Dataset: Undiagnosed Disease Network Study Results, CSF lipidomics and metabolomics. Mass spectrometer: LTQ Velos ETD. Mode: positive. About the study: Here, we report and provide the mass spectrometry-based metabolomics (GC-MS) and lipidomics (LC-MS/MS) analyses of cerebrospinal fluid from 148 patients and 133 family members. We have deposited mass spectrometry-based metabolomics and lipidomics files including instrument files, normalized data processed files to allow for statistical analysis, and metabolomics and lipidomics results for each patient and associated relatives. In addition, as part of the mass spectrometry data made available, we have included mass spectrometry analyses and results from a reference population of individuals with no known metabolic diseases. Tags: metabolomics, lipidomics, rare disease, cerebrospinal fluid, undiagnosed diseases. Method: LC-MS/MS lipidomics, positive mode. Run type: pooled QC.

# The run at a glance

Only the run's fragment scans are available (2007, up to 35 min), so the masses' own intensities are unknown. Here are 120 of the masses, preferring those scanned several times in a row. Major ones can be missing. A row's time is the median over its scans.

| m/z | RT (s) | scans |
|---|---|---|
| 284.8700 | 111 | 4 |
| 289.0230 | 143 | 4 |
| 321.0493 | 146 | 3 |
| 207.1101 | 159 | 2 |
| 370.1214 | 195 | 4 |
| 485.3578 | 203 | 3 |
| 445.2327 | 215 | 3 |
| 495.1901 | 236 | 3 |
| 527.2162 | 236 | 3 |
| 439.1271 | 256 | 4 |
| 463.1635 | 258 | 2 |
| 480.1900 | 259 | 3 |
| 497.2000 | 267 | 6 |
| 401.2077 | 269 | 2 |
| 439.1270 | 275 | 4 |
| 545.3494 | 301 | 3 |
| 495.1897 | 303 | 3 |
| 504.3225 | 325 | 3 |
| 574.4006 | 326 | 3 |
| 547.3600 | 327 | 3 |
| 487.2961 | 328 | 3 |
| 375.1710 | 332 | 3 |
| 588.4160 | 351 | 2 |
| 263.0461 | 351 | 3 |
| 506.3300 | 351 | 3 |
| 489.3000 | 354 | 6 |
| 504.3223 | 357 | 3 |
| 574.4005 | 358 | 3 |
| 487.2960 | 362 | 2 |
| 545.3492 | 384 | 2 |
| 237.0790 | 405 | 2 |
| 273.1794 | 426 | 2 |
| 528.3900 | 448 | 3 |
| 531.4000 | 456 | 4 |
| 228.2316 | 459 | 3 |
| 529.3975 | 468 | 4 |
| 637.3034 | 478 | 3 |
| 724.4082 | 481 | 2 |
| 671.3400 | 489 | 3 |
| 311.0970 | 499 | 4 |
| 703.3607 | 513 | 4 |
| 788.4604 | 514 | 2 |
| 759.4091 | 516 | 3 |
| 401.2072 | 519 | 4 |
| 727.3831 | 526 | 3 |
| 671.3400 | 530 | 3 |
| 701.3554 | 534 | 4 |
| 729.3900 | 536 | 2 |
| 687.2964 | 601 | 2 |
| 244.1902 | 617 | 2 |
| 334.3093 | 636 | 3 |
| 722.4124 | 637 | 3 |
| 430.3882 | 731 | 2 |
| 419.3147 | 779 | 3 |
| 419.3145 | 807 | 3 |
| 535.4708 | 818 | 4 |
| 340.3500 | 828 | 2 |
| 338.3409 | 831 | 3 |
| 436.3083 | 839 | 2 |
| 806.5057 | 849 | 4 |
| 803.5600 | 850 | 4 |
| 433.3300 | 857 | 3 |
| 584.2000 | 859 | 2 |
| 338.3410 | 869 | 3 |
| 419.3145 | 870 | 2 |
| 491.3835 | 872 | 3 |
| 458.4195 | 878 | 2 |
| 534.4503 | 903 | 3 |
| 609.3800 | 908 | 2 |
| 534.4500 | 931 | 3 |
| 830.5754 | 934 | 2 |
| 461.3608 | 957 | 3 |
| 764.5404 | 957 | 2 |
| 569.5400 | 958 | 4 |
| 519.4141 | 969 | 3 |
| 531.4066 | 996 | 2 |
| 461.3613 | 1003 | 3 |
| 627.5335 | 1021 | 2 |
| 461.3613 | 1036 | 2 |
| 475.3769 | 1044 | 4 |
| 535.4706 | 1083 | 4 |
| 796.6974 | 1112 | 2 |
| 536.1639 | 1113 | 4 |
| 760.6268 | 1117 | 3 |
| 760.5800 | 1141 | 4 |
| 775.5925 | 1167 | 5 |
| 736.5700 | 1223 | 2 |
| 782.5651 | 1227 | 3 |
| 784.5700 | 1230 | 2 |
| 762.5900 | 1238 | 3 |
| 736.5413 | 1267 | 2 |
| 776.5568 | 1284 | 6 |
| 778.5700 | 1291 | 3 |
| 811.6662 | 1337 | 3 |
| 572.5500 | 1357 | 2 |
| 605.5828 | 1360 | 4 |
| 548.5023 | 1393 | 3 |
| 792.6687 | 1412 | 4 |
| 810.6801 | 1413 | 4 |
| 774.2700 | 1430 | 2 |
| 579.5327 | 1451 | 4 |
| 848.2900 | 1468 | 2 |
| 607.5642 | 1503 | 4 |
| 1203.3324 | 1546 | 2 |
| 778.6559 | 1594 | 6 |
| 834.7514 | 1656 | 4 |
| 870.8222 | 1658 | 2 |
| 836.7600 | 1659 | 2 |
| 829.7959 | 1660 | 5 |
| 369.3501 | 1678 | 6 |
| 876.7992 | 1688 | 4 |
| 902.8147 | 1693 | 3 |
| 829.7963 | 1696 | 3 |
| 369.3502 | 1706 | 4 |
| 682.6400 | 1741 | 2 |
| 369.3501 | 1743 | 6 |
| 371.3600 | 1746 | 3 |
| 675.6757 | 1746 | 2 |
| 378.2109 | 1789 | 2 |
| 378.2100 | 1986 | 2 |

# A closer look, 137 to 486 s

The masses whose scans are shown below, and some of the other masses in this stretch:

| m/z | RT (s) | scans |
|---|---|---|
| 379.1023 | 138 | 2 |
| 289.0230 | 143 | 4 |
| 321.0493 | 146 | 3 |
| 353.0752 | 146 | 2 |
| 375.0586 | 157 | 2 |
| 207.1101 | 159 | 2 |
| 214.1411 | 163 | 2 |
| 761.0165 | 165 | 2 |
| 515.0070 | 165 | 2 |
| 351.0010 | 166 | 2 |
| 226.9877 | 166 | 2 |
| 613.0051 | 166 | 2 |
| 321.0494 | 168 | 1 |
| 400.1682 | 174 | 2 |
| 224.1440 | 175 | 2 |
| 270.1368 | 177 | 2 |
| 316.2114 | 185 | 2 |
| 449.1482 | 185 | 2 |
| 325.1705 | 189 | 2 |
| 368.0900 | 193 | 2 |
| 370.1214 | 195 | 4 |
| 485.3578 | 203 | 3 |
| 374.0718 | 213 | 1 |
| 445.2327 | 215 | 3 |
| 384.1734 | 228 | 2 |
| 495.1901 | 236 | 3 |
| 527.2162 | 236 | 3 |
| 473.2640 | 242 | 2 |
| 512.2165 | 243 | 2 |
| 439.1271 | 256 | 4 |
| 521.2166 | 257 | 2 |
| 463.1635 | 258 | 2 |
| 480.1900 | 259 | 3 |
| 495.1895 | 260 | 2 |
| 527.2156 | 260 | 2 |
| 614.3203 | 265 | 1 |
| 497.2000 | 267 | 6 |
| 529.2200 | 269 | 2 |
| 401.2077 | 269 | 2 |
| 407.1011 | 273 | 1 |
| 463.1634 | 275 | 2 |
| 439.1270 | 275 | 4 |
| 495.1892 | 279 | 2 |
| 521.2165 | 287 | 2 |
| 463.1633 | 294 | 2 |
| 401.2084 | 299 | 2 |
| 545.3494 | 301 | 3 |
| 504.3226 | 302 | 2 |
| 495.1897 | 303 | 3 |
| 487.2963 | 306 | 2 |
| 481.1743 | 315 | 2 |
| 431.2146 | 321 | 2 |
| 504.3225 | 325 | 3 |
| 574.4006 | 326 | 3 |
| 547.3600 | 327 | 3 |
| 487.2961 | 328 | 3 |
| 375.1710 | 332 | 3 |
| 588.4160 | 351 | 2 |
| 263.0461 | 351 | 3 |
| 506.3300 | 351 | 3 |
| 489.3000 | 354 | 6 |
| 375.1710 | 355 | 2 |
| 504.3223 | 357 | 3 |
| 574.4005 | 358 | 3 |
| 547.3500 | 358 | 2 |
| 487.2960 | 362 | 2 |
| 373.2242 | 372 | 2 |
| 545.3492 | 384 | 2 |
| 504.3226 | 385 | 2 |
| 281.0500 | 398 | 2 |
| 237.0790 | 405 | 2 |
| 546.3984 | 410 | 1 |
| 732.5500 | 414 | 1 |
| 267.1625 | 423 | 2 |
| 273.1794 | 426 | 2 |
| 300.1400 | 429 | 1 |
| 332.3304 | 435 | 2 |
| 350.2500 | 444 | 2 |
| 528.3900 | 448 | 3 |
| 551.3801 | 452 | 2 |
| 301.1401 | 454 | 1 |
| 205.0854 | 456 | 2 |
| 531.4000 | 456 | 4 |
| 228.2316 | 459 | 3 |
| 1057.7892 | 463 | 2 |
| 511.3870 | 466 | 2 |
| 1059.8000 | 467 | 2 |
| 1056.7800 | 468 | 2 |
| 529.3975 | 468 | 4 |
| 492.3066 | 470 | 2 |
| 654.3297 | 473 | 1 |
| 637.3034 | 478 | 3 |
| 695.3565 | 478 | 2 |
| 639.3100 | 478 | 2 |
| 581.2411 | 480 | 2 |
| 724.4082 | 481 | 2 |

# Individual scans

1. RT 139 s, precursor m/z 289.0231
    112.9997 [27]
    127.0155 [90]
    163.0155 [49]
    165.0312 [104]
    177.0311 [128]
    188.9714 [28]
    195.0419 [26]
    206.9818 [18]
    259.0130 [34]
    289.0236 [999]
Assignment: Likely COP1(=O)OCC2(CO1)COP(=O)(OC)OC2 (C7H14O8P2, [M+H]+).
Peak formulas, by exact mass: m/z 289.0236 C7H15O8P2+ precursor | m/z 259.0130 C6H13O7P2+ | m/z 206.9818 C2H9O7P2+ | m/z 195.0419 C6H12O5P+ | m/z 188.9714 C2H7O6P2+ | m/z 177.0311 C6H10O4P+ | m/z 165.0312 C5H10O4P+ | m/z 163.0155 C5H8O4P+ | m/z 127.0155 C2H8O4P+ | m/z 112.9997 CH6O4P+
Structure candidates for C7H14O8P2 [M+H]+, most likely first: COP1(=O)OCC2(CO1)COP(=O)(OC)OC2, p=0.78 | not listed, p=0.22

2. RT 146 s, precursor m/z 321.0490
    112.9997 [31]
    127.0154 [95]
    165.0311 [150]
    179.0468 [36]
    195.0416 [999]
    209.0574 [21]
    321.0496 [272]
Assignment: Ranked ion formulas (unconfirmed): C8H19O9P2+, score 0.87. The first would be C8H18O9P2 as [M+H]+. If C8H19O9P2+: fragments: 195.0416 C6H12O5P+, 165.0311 C5H10O4P+, 127.0154 C2H8O4P+.

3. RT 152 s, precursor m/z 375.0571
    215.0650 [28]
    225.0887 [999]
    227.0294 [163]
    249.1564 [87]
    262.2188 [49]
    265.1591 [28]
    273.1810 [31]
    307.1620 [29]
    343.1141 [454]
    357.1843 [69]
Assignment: Likely formula C9H22O10P2 ([M+Na]+, ion C9H22NaO10P2+). This ion alone may not settle the call.
Peak formulas, by exact mass: m/z 227.0294 C4H13NaO7P+ | m/z 225.0887 C8H18O5P+

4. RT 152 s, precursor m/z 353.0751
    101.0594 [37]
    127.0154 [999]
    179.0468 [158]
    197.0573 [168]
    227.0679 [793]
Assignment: Likely formula C9H22O10P2 ([M+H]+, ion C9H23O10P2+).
Peak formulas, by exact mass: m/z 227.0679 C7H16O6P+ | m/z 197.0573 C6H14O5P+ | m/z 179.0468 C6H12O4P+ | m/z 127.0154 C2H8O4P+
Structure candidates for C9H22O10P2 [M+H]+, most likely first: COP(=O)(OC)OCC(CO)(CO)COP(=O)(OC)OC (in silico), p=0.18 | not listed, p=0.82

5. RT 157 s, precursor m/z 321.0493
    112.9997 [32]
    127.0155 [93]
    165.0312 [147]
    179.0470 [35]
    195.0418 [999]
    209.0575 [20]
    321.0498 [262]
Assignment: Ranked ion formulas (unconfirmed): C8H19O9P2+, score 0.74; C14H15ClNaO5+, score 0.16. The first would be C8H18O9P2 as [M+H]+. If C8H19O9P2+: fragments: 195.0418 C6H12O5P+, 165.0312 C5H10O4P+, 127.0155 C2H8O4P+.

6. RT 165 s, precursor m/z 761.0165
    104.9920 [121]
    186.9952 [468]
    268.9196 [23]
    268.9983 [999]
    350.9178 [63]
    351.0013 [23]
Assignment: Reads as salt cluster ion (C18H27O18Na10+).

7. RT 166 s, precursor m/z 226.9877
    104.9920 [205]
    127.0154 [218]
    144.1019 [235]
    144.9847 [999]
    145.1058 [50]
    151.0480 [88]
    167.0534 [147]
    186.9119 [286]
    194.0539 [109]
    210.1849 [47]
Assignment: Reads as salt cluster ion (C4H7O5Na4+). A better scan would help confirm this.

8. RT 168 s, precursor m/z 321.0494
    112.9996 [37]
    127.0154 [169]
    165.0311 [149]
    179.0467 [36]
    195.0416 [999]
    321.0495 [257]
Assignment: Ranked ion formulas (unconfirmed): C13H15NaO6P+, score 0.20.

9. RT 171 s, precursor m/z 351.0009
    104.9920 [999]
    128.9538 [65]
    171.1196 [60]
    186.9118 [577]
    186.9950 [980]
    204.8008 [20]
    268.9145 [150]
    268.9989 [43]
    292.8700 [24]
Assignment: Reads as salt cluster ion (C8H12O8Na5+).

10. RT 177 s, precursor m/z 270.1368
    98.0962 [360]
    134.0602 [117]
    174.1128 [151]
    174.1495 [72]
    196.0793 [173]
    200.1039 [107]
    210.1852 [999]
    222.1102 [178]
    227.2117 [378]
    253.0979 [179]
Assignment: Fragments with one fitting formula: 98.0962 C6H12N+.

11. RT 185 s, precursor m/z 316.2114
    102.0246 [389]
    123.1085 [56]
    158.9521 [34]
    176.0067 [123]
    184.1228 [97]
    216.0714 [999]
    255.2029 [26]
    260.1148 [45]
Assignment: Composition C16H30NO5+; not identified further. A better scan would help confirm this. Much of the strong signal is not assigned to this ion.

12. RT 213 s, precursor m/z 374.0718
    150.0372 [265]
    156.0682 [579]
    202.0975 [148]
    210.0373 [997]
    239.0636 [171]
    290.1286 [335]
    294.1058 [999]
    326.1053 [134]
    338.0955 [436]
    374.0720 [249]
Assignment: Neutral losses: HCl to 338.0955. Ranked ion formulas (unconfirmed): C18H17ClN3O2S+, score 0.78. The first would be C18H16ClN3O2S as [M+H]+. If C18H17ClN3O2S+: fragments: 338.0955 C18H16N3O2S+, 326.1053 C18H17ClN3O+, 294.1058 C17H16N3S+, 290.1286 C18H16N3O+, 239.0636 C14H11N2S+, 210.0373 C13H8NS+, 202.0975 C11H12N3O+, 150.0372 C8H8NS+.

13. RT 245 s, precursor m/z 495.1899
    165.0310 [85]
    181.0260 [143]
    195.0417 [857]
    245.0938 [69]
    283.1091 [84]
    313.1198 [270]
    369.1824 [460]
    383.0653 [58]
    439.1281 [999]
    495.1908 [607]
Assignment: Neutral losses: C4H8 to 439.1281. Ranked ion formulas (unconfirmed): C21H37O9P2+, score 0.81. The first would be C21H36O9P2 as [M+H]+. If C21H37O9P2+: assigned product ions: 439.1281 C17H29O9P2+, 383.0653 C13H21O9P2+, 369.1824 C19H30O5P+, 313.1198 C15H22O5P+, 283.1091 C14H20O4P+, 245.0938 C11H18O4P+, 195.0417 C6H12O5P+, 181.0260 C5H10O5P+, 165.0310 C5H10O4P+.

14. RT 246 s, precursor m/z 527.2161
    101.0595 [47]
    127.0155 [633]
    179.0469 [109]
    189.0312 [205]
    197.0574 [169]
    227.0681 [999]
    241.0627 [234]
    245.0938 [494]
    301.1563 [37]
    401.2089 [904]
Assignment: Likely formula C22H40O10P2 ([M+H]+, ion C22H41O10P2+).
Peak formulas, by exact mass: m/z 401.2089 C20H34O6P+ | m/z 245.0938 C11H18O4P+ | m/z 241.0627 C11H14O4P+ | m/z 227.0681 C7H16O6P+ | m/z 197.0574 C6H14O5P+ | m/z 189.0312 C7H10O4P+ | m/z 179.0469 C6H12O4P+ | m/z 127.0155 C2H8O4P+ | m/z 101.0595 C5H9O2+
Structure candidates for C22H40O10P2 [M+H]+, most likely first: COP(=O)(OC)OCC(CO)(CO)COP(=O)(OC)Oc1ccc(C(C)(C)C)cc1C(C)(C)C (in silico), p=0.14 | not listed, p=0.86

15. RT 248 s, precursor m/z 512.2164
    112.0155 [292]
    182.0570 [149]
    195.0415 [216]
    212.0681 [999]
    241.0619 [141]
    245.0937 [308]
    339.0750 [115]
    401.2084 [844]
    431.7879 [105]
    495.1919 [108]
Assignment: Neutral losses: NH3 to 495.1919.

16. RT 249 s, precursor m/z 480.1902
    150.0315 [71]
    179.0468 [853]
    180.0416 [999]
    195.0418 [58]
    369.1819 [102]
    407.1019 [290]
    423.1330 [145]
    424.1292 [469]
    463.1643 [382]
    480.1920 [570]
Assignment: Neutral losses: NH3 to 463.1643, C4H8 to 424.1292. Ranked ion formulas (unconfirmed): C20H36NO8P2+, score 0.38; C24H31N3NaO4S+, score 0.11.

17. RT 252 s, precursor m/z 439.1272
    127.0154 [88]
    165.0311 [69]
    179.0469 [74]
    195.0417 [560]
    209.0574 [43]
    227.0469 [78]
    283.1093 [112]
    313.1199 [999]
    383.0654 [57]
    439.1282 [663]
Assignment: Ranked ion formulas (unconfirmed): C17H29O9P2+, score 0.55; C22H25NaO6P+, score 0.30. The first would be C17H28O9P2 as [M+H]+. If C17H29O9P2+: fragment formulas: 383.0654 C13H21O9P2+, 313.1199 C15H22O5P+, 283.1093 C14H20O4P+, 227.0469 C10H12O4P+, 209.0574 C7H14O5P+, 195.0417 C6H12O5P+, 179.0469 C6H12O4P+, 165.0311 C5H10O4P+, 127.0154 C2H8O4P+.

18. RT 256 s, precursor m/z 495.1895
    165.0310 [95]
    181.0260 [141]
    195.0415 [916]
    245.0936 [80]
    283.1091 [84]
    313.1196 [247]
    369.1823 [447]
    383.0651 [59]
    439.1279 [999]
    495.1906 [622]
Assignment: Neutral losses: C4H8 to 439.1279. Ranked ion formulas (unconfirmed): C21H37O9P2+, score 0.84. The first would be C21H36O9P2 as [M+H]+. If C21H37O9P2+: fragment formulas: 439.1279 C17H29O9P2+, 383.0651 C13H21O9P2+, 369.1823 C19H30O5P+, 313.1196 C15H22O5P+, 283.1091 C14H20O4P+, 245.0936 C11H18O4P+, 195.0415 C6H12O5P+, 181.0260 C5H10O5P+, 165.0310 C5H10O4P+.

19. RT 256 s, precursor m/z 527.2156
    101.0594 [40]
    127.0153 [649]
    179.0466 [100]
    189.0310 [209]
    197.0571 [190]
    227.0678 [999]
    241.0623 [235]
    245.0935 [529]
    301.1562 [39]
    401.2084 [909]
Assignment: Likely formula C22H40O10P2 ([M+H]+, ion C22H41O10P2+).
Peak formulas, by exact mass: m/z 401.2084 C20H34O6P+ | m/z 245.0935 C11H18O4P+ | m/z 241.0623 C11H14O4P+ | m/z 227.0678 C7H16O6P+ | m/z 197.0571 C6H14O5P+ | m/z 189.0310 C7H10O4P+ | m/z 179.0466 C6H12O4P+ | m/z 127.0153 C2H8O4P+ | m/z 101.0594 C5H9O2+
Structure candidates for C22H40O10P2 [M+H]+, most likely first: COP(=O)(OC)OCC(CO)(CO)COP(=O)(OC)Oc1ccc(C(C)(C)C)cc1C(C)(C)C (in silico), p=0.14 | not listed, p=0.86

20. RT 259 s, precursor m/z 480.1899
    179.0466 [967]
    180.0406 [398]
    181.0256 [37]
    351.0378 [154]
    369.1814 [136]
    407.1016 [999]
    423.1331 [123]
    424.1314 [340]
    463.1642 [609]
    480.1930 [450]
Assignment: Neutral losses: NH3 to 463.1642.

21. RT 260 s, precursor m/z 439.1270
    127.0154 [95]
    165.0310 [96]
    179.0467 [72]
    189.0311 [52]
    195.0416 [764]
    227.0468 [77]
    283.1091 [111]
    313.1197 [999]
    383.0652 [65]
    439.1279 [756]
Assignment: Ranked ion formulas (unconfirmed): C17H29O9P2+, score 0.54; C22H25NaO6P+, score 0.31. The first would be C17H28O9P2 as [M+H]+. If C17H29O9P2+: fragments: 383.0652 C13H21O9P2+, 313.1197 C15H22O5P+, 283.1091 C14H20O4P+, 227.0468 C10H12O4P+, 195.0416 C6H12O5P+, 189.0311 C7H10O4P+, 179.0467 C6H12O4P+, 165.0310 C5H10O4P+, 127.0154 C2H8O4P+.

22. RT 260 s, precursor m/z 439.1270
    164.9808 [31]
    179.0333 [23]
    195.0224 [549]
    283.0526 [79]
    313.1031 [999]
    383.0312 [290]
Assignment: Ranked ion formulas (unconfirmed): C18H23N4O7S+, score 0.40.

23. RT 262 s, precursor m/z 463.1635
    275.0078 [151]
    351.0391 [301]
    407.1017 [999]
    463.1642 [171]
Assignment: Neutral losses: C4H8 to 407.1017. Ranked ion formulas (unconfirmed): C20H33O8P2+, score 0.41.

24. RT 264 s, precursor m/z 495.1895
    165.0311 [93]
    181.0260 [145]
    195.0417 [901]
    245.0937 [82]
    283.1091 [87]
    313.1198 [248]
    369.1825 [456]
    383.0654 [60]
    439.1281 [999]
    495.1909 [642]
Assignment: Neutral losses: C4H8 to 439.1281. Ranked ion formulas (unconfirmed): C21H37O9P2+, score 0.84. The first would be C21H36O9P2 as [M+H]+. If C21H37O9P2+: peaks explained: 439.1281 C17H29O9P2+, 383.0654 C13H21O9P2+, 369.1825 C19H30O5P+, 313.1198 C15H22O5P+, 283.1091 C14H20O4P+, 245.0937 C11H18O4P+, 195.0417 C6H12O5P+, 181.0260 C5H10O5P+, 165.0311 C5H10O4P+.

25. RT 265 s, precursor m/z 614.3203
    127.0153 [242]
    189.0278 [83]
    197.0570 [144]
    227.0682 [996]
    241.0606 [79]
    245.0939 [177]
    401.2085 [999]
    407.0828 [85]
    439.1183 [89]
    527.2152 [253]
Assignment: Ranked ion formulas (unconfirmed): C32H50NNaO7P+, score 0.19.

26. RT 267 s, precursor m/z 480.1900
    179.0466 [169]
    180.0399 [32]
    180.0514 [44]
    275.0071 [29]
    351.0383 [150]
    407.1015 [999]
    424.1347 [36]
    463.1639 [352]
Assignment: Neutral losses: NH3 to 463.1639.

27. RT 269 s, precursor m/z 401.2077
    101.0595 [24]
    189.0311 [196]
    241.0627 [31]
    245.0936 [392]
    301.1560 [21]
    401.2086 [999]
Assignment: Ranked ion formulas (unconfirmed): C20H34O6P+, score 0.61; C25H30NaO3+, score 0.09. If C20H34O6P+: peaks explained: 301.1560 C15H26O4P+, 245.0936 C11H18O4P+, 241.0627 C11H14O4P+, 189.0311 C7H10O4P+, 101.0595 C5H9O2+.

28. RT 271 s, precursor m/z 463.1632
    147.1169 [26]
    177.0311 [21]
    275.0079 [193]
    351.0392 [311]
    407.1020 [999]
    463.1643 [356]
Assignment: Neutral losses: C4H8 to 407.1020. Ranked ion formulas (unconfirmed): C20H33O8P2+, score 0.46; C25H29NaO5P+, score 0.09.

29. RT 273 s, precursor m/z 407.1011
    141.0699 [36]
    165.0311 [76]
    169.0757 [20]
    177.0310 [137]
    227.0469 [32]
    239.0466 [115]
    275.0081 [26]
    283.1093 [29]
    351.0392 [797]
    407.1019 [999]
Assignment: Tentative composition C16H25O8P2+.
Peak formulas, by exact mass: m/z 407.1019 C16H25O8P2+ precursor | m/z 351.0392 C12H17O8P2+ | m/z 239.0466 C11H12O4P+ | m/z 177.0310 C6H10O4P+ | m/z 165.0311 C5H10O4P+ | m/z 141.0699 C11H9+
Structure candidates for C16H24O8P2 [M+H]+, most likely first: COP1(=O)OCC2(CO1)COP(=O)(Oc1ccc(C(C)(C)C)cc1)OC2 (in silico), p=0.14 | not listed, p=0.86

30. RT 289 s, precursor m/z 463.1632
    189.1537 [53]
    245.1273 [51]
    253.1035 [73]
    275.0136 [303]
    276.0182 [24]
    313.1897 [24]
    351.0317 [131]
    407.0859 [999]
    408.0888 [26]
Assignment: Reads as nickel adduct ion (NiC18H35N3O5S+).

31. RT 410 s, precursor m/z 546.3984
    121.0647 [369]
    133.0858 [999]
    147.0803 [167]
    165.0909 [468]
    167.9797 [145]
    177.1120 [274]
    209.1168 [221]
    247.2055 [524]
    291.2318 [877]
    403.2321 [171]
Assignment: [M+NH4]+ of C29H52O8; a weak lead is CCCCCCCCCc1ccc(OCCOCCOCCOCCOCCOCCOCCO)cc1 or something close to it.
Peak formulas, by exact mass: m/z 403.2321 C20H35O8+ | m/z 291.2318 C19H31O2+ | m/z 247.2055 C17H27O+ | m/z 209.1168 C12H17O3+ | m/z 165.0909 C10H13O2+ | m/z 147.0803 C10H11O+ | m/z 121.0647 C8H9O+
Structure candidates for C29H52O8 [M+NH4]+, most likely first: CCCCCCCCCc1ccc(OCCOCCOCCOCCOCCOCCOCCO)cc1, p=0.21 | CCCCCCC(C)(C)c1ccc(OCCOCCOCCOCCOCCOCCOCCO)cc1, p=0.17 | not listed, p=0.62

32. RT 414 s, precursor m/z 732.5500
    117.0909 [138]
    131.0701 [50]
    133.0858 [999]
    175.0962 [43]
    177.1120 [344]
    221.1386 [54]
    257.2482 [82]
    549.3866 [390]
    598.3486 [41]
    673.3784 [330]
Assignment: Fragments with one fitting formula: 133.0858 C6H13O3+, 131.0701 C6H11O3+, 117.0909 C6H13O2+.

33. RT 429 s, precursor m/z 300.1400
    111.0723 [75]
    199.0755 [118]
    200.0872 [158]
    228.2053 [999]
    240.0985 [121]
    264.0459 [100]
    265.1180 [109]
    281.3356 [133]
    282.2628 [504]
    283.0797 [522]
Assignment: No confident match or formula.

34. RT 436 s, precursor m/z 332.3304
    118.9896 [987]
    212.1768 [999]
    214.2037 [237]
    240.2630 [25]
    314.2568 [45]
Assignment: Composition C23H42N+; not identified further. A better scan would help confirm this. Much of the strong signal is not assigned to this ion.

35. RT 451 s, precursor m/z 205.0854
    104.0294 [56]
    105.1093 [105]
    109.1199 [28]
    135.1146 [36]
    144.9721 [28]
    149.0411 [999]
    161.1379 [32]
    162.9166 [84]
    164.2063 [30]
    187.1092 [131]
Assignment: Tentative composition C12H13O3+. A better scan would help confirm this. Much of the strong signal is not assigned to this ion.

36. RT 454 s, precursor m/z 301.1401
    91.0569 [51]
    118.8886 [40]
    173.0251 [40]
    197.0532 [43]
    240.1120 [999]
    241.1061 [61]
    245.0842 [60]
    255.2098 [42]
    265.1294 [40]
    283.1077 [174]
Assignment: Tentative composition C16H22NaO4+. A better scan would help confirm this.
Peak formulas, by exact mass: m/z 240.1120 C14H17NaO2+•

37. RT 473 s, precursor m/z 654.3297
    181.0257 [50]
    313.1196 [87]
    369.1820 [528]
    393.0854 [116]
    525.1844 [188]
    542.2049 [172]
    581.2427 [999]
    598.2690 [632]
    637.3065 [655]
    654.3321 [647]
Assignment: Tentative composition C33H54NO8P2+. A better scan would help confirm this.
Peak formulas, by exact mass: m/z 654.3321 C33H54NO8P2+ precursor | m/z 637.3065 C33H51O8P2+ | m/z 598.2690 C29H46NO8P2+ | m/z 581.2427 C29H43O8P2+ | m/z 542.2049 C25H38NO8P2+ | m/z 393.0854 C15H23O8P2+ | m/z 369.1820 C19H30O5P+ | m/z 313.1196 C15H22O5P+ | m/z 181.0257 C5H10O5P+

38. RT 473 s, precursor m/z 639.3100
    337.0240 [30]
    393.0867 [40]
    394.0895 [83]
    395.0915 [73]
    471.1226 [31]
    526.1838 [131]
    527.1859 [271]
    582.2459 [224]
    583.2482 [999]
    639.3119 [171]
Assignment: Neutral losses: C4H8 to 583.2482. Ranked ion formulas (unconfirmed): C31H47N2O12+, score 0.11.

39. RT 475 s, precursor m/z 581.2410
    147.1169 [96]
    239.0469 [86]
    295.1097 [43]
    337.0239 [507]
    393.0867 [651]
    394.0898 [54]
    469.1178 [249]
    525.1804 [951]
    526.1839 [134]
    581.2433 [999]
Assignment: Neutral losses: C4H8 to 525.1804. Fragments with one fitting formula: 147.1169 C11H15+.

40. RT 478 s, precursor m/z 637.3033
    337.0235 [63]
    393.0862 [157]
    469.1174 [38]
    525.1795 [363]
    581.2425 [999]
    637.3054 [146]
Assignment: Tentative composition C33H51O8P2+. This ion alone may not settle the call.
Peak formulas, by exact mass: m/z 637.3054 C33H51O8P2+ precursor | m/z 581.2425 C29H43O8P2+ | m/z 525.1795 C25H35O8P2+ | m/z 393.0862 C15H23O8P2+ | m/z 337.0235 C11H15O8P2+

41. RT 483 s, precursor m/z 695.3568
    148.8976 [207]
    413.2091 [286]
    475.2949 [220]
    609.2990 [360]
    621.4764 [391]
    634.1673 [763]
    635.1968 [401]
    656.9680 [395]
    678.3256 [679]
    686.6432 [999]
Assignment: Tentative composition C35H57N2O8P2+. This ion alone may not settle the call. Much of the strong signal is not assigned to this ion.

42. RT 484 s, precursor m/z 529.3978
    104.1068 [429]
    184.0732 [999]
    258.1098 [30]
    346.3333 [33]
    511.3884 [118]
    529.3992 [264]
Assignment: Neutral losses: H2O to 511.3884. Ranked ion formulas (unconfirmed): C32H53N2O4+, score 0.82. The first would be C32H52N2O4 as [M+H]+. If C32H53N2O4+: assigned product ions: 511.3884 C32H51N2O3+, 104.1068 C5H14NO+.

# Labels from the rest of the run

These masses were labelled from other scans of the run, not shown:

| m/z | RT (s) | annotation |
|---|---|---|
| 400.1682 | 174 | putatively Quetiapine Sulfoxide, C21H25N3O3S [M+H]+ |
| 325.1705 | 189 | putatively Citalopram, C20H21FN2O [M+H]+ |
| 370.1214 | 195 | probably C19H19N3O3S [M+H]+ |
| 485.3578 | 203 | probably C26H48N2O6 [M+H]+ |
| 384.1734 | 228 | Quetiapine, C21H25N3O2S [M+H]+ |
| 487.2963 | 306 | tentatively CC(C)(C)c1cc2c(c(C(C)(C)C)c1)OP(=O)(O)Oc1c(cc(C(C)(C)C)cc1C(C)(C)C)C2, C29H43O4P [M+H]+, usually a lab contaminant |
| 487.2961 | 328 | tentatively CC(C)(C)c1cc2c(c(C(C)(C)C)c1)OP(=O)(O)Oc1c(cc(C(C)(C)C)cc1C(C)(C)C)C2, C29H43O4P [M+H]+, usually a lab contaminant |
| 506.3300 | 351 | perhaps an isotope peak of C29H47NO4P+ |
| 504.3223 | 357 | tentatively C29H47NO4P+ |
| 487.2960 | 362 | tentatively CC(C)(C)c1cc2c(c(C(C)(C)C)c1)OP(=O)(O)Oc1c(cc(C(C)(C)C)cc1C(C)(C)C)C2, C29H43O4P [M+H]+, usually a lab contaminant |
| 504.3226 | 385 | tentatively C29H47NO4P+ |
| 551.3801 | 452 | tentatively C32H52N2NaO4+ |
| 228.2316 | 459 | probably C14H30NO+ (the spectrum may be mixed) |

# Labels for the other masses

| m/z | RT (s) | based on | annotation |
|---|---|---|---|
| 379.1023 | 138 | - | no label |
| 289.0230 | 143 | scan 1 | likely COP1(=O)OCC2(CO1)COP(=O)(OC)OC2, C7H14O8P2 [M+H]+, usually a lab contaminant |
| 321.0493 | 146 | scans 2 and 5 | no label |
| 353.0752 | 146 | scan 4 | probably C9H22O10P2 [M+H]+ |
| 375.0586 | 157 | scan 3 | probably C9H22O10P2 [M+Na]+ |
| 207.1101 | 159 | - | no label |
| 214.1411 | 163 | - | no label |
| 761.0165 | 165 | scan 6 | probably a salt cluster ion |
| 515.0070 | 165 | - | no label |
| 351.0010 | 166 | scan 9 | probably a salt cluster ion |
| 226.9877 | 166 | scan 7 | probably a salt cluster ion |
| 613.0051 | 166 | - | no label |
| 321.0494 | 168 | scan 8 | no label |
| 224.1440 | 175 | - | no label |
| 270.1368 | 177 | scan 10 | no label |
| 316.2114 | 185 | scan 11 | probably C16H30NO5+ (the spectrum may be mixed) |
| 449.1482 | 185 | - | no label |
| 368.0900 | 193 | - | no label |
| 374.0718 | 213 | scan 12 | no label |
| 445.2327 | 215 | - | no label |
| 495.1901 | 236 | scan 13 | no label |
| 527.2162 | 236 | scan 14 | probably C22H40O10P2 [M+H]+ |
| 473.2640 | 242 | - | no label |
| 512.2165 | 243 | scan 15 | no label |
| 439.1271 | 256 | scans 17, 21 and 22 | no label |
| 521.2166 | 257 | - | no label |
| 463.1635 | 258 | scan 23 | no label |
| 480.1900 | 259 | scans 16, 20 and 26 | no label |
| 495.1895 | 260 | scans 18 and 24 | no label |
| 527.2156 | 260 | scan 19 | probably C22H40O10P2 [M+H]+ |
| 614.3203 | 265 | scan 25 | no label |
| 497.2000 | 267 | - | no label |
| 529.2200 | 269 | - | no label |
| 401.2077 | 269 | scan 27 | no label |
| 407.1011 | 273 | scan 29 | tentatively C16H25O8P2+ |
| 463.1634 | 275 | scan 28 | no label |
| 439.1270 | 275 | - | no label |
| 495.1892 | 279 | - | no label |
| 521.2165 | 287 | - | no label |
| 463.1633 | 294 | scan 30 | probably a nickel adduct ion |
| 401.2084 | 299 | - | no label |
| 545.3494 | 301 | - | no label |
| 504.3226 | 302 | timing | probably [M+NH4]+ of the molecule that gives 487.2963 (C29H43O4P), usually a lab contaminant |
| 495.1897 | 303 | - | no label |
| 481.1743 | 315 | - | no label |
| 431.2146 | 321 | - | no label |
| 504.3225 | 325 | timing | probably [M+NH4]+ of the molecule that gives 487.2961 (C29H43O4P), usually a lab contaminant |
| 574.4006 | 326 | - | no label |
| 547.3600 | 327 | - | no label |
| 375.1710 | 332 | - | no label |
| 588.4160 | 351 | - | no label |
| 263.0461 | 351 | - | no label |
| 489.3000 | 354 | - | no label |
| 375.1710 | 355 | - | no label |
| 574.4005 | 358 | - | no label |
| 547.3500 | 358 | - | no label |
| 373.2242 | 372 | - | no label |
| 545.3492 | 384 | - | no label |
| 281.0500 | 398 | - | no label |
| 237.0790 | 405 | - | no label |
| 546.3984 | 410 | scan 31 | tentatively CCCCCCCCCc1ccc(OCCOCCOCCOCCOCCOCCOCCO)cc1 or an isomer, C29H52O8 [M+NH4]+, usually a lab contaminant |
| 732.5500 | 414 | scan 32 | no label |
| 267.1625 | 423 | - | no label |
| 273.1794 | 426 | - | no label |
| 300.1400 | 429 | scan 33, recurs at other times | no label (perhaps background, or a peak's tail) |
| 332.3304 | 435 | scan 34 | probably C23H42N+ (the spectrum may be mixed) |
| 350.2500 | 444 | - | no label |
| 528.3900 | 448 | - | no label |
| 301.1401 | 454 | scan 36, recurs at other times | tentatively C16H22NaO4+ (perhaps background, or a peak's tail) |
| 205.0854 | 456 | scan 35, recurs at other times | tentatively C12H13O3+ (the spectrum may be mixed) (perhaps background, or a peak's tail) |
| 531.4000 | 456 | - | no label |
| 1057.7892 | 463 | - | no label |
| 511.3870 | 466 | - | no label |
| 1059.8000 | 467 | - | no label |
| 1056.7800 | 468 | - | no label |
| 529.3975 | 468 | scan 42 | no label |
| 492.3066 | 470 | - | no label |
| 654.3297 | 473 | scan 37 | tentatively C33H54NO8P2+ |
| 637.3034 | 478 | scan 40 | tentatively C33H51O8P2+ |
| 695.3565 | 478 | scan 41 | tentatively C35H57N2O8P2+ (the spectrum may be mixed) |
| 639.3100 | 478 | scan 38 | no label |
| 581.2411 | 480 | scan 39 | no label |
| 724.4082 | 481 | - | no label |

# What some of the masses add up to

- At 306 s, 2 masses probably come from one molecule, tentatively CC(C)(C)c1cc2c(c(C(C)(C)C)c1)OP(=O)(O)Oc1c(cc(C(C)(C)C)cc1C(C)(C)C)C2 (C29H43O4P), usually a lab contaminant: 487.2963 [M+H]+ and 504.3226 [M+NH4]+.
- At 328 s, 2 masses probably come from one molecule, tentatively CC(C)(C)c1cc2c(c(C(C)(C)C)c1)OP(=O)(O)Oc1c(cc(C(C)(C)C)cc1C(C)(C)C)C2 (C29H43O4P), usually a lab contaminant: 487.2961 [M+H]+ and 504.3225 [M+NH4]+.